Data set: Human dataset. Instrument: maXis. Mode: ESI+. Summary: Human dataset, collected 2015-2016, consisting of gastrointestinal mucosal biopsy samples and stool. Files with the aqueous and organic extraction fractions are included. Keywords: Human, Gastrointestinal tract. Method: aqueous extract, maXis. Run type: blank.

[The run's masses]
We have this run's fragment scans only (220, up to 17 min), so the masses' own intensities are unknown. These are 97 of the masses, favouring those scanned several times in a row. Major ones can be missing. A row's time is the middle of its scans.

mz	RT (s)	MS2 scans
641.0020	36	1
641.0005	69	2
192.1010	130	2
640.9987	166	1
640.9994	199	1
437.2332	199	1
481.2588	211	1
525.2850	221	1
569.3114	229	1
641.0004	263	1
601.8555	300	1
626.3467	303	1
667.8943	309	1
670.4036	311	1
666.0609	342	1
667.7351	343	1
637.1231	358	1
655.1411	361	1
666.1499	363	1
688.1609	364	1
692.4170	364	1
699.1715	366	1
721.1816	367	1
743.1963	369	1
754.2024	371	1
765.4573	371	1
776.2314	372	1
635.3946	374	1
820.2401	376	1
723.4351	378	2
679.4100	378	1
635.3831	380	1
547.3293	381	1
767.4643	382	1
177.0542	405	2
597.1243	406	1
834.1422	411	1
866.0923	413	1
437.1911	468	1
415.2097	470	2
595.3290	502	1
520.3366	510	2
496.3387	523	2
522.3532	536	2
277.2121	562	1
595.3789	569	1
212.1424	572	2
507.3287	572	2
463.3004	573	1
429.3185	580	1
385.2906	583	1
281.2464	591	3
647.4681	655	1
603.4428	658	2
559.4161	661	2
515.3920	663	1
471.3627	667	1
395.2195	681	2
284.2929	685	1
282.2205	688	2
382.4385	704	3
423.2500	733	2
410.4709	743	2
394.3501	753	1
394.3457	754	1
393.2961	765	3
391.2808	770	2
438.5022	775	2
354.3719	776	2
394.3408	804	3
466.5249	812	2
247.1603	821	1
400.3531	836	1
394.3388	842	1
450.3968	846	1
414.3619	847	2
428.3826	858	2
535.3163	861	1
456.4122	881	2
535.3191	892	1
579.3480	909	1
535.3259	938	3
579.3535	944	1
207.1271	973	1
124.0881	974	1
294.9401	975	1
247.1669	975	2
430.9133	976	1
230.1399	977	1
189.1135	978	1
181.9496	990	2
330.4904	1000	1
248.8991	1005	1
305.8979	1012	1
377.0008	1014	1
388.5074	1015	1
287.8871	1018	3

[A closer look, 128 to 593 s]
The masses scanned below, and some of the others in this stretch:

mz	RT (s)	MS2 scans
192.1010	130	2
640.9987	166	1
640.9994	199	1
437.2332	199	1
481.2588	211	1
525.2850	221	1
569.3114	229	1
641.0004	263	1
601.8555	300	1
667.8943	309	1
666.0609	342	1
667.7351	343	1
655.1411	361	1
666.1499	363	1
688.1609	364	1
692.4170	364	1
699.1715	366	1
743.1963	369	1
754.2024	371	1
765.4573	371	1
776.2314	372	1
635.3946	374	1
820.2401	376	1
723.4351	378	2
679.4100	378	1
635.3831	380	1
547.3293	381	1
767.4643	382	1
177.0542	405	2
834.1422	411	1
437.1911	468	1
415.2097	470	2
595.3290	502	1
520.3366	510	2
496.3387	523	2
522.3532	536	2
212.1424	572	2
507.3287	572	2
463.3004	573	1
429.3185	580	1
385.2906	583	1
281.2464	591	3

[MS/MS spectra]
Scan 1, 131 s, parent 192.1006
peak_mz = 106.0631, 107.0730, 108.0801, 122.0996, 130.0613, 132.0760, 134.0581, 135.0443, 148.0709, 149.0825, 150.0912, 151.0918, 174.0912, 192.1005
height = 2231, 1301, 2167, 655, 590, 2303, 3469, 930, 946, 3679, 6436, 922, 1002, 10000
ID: Composition C11H14NO2+; not identified further. This scan alone may not settle the call.
Fragment ions: 192.1005: precursor; 174.0912: C11H12NO+ (loss of H2O); 150.0912: C9H12NO+ (loss of C2H2O); 135.0443: C8H7O2+ (loss of C3H7N); 108.0801: C7H10N+ (loss of C4H4O2)

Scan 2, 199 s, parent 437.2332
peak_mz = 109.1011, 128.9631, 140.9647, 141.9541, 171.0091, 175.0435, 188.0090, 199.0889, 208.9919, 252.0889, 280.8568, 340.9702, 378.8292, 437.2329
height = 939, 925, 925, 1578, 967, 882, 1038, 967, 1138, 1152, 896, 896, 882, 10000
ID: Composition C18H38NaO10+; not identified further. Another ion of the same compound would help confirm this.

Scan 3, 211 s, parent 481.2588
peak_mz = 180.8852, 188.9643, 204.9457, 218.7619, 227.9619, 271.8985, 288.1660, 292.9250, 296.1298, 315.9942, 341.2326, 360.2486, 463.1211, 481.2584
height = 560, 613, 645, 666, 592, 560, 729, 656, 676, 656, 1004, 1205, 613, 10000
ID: Tentative composition C20H42NaO11+. Another ion of the same compound would help confirm this.

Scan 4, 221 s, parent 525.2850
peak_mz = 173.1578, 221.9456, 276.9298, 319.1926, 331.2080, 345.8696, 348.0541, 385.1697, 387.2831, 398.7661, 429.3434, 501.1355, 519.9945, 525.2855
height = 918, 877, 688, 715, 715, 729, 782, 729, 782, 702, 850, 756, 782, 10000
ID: Tentative composition C22H46NaO12+. Another ion of the same compound would help confirm this.

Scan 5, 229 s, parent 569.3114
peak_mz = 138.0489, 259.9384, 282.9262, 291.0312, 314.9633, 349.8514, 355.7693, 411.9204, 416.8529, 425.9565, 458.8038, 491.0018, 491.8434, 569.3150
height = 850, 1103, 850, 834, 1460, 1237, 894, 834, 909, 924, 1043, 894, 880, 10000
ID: Tentative composition C24H50NaO13+. Another ion of the same compound would help confirm this.

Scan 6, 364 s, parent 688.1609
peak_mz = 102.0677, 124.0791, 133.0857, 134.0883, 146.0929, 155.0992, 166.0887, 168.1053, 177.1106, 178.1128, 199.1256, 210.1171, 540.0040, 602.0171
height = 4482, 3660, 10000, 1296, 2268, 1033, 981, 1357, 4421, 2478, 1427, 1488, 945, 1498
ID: Not annotated.

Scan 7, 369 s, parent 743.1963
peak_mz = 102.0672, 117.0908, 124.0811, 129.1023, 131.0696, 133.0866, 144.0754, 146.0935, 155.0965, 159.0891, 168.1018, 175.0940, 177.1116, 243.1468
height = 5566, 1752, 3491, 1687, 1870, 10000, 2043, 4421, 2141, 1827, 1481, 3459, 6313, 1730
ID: Fragments with one fitting formula: 144.0754 C5H10N3O2+.

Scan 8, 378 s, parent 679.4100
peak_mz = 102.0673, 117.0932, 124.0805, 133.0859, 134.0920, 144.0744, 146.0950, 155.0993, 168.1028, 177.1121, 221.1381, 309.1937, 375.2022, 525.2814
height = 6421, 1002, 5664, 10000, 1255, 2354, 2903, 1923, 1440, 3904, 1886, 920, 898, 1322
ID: [M+H]+ of C30H62O16; best candidate, uncertain: HO-PEG15-OH, OCCOCCOCCOCCOCCOCCOCCOCCOCCOCCOCCOCCOCCOCCOCCO.
Fragment ions: 221.1381: C10H21O5+; 177.1121: C8H17O4+; 133.0859: C6H13O3+
Ranked candidates for C30H62O16 [M+H]+: HO-PEG15-OH, OCCOCCOCCOCCOCCOCCOCCOCCOCCOCCOCCOCCOCCOCCOCCO (0.58); none of these (0.42)

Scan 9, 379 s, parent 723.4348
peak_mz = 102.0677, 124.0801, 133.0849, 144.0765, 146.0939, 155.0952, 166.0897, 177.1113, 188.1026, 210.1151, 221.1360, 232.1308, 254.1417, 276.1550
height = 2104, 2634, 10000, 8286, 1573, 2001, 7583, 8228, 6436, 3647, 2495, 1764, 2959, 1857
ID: [M+H]+ of C32H66O17; probably HO-PEG16-OH, OCCOCCOCCOCCOCCOCCOCCOCCOCCOCCOCCOCCOCCOCCOCCOCCO or a near isomer.
Fragment ions: 221.1360: C10H21O5+; 177.1113: C8H17O4+; 133.0849: C6H13O3+
Ranked candidates for C32H66O17 [M+H]+: HO-PEG16-OH, OCCOCCOCCOCCOCCOCCOCCOCCOCCOCCOCCOCCOCCOCCOCCOCCO (0.43); none of these (0.57)

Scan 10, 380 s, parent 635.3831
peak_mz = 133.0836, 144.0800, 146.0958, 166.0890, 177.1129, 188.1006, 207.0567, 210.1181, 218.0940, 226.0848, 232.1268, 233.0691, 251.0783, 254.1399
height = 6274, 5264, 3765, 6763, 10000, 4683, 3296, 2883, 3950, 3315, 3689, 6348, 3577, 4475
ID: Tentative composition C28H59O15+. This scan alone may not settle the call. Some main peaks are unassigned, so the spectrum may be mixed.

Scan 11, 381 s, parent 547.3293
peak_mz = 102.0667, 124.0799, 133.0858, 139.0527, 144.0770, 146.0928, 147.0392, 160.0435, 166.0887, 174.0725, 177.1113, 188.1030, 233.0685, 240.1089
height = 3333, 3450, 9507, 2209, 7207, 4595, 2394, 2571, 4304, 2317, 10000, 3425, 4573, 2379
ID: [M+H]+ of C24H50O13; best candidate, uncertain: dodecaethylene glycol, OCCOCCOCCOCCOCCOCCOCCOCCOCCOCCOCCOCCO.

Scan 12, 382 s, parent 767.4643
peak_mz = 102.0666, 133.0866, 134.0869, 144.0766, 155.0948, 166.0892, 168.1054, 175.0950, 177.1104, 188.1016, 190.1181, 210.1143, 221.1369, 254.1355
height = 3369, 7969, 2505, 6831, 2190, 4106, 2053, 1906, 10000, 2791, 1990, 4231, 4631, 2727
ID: [M+H]+ of C34H70O18; best candidate, uncertain: HO-PEG17-OH, OCCOCCOCCOCCOCCOCCOCCOCCOCCOCCOCCOCCOCCOCCOCCOCCOCCO.
Fragment ions: 221.1369: C10H21O5+; 177.1104: C8H17O4+; 175.0950: C8H15O4+; 133.0866: C6H13O3+
Ranked candidates for C34H70O18 [M+H]+: HO-PEG17-OH, OCCOCCOCCOCCOCCOCCOCCOCCOCCOCCOCCOCCOCCOCCOCCOCCOCCO (0.56); none of these (0.44)

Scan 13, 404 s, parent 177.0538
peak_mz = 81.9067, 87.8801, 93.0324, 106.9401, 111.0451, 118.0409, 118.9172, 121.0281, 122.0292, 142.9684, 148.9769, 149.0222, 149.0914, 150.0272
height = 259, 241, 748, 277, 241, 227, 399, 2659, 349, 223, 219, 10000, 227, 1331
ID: Composition C10H9O3+; not identified further. This scan alone may not settle the call.
Fragment ions: 149.0222: C8H5O3+ (loss of C2H4); 121.0281: C7H5O2+ (loss of C3H4O); 93.0324: C6H5O+ (loss of C4H4O2)
Ranked candidates for C10H10O4 [M+H-H2O]+: Monoethyl phthalate, CCOC(=O)c1ccccc1C(=O)O (0.32); none of these (0.68)

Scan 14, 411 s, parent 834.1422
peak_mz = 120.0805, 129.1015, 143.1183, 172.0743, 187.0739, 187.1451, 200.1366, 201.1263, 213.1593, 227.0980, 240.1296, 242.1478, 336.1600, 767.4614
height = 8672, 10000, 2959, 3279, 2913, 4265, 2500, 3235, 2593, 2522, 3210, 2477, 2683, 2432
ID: Fragments with one fitting formula: 143.1183 C7H15N2O+, 120.0805 C8H10N+. Possible markers: 120.0805 (phenylalanine immonium).

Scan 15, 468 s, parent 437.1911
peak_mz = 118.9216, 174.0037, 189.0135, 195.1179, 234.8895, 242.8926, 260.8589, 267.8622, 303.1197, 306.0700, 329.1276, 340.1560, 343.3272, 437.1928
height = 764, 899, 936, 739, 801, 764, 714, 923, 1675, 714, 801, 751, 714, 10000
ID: Tentative composition C24H30NaO6+. This scan alone may not settle the call.

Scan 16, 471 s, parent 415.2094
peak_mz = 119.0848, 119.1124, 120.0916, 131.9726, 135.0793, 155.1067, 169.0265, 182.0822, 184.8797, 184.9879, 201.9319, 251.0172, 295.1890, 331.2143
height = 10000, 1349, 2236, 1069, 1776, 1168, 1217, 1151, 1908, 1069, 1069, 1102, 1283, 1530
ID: Tentative composition C24H31O6+. Some main peaks are unassigned, so the spectrum may be mixed.

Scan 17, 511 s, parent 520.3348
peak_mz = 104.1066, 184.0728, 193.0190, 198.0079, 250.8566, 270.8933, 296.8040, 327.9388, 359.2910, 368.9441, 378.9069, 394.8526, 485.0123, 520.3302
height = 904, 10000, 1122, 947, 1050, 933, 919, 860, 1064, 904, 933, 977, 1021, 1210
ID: Tentatively the lipid LPC 18:2 (C26H50NO7P, [M+H]+). This scan alone may not settle the call.
Fragment ions: 359.2910: C24H39O2+; 184.0728: C5H15NO4P+; 104.1066: C5H14NO+

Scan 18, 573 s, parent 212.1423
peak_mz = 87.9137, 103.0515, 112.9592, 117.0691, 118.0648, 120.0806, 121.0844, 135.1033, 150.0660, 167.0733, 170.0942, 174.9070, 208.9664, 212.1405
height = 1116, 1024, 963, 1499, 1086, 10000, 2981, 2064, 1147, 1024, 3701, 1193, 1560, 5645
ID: Neutral losses: C3H6 to 170.0942. Fragments with one fitting formula: 120.0806 C8H10N+, 118.0648 C8H8N+. Possible markers: 120.0806 (phenylalanine immonium).

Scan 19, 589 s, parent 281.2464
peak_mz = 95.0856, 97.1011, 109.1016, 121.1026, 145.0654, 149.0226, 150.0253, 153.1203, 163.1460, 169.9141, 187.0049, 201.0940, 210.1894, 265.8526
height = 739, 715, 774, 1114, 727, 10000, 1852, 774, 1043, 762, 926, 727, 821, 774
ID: Tentative composition C18H33O2+. This scan alone may not settle the call. Some main peaks are unassigned, so the spectrum may be mixed.

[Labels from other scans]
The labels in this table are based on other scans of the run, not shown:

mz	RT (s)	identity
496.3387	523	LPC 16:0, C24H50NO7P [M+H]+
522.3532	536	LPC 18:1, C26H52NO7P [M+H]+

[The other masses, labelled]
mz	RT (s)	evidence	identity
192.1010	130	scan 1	probably C11H14NO2+
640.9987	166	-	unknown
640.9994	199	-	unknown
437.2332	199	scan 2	probably C18H38NaO10+
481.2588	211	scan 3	tentatively C20H42NaO11+
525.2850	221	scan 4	tentatively C22H46NaO12+
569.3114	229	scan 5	tentatively C24H50NaO13+
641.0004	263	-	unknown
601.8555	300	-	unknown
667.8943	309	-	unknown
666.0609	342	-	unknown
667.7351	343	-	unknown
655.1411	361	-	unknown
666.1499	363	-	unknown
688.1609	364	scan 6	unknown
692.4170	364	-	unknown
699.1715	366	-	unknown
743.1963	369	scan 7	unknown
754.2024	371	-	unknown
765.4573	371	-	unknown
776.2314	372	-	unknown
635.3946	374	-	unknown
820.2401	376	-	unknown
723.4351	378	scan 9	likely HO-PEG16-OH or an isomer, C32H66O17 [M+H]+, usually a lab contaminant
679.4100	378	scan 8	tentatively HO-PEG15-OH, C30H62O16 [M+H]+, usually a lab contaminant
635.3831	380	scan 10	tentatively C28H59O15+ (the spectrum may be mixed)
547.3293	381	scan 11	tentatively dodecaethylene glycol, C24H50O13 [M+H]+, usually a lab contaminant
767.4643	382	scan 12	tentatively HO-PEG17-OH, C34H70O18 [M+H]+, usually a lab contaminant
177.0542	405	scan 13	probably C10H9O3+
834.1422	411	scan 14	unknown
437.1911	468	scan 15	tentatively C24H30NaO6+
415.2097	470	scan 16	tentatively C24H31O6+ (the spectrum may be mixed)
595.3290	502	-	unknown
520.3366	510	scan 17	tentatively LPC 18:2, C26H50NO7P [M+H]+
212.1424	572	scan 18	unknown
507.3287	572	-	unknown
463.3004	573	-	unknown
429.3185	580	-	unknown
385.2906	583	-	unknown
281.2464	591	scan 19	tentatively C18H33O2+ (the spectrum may be mixed)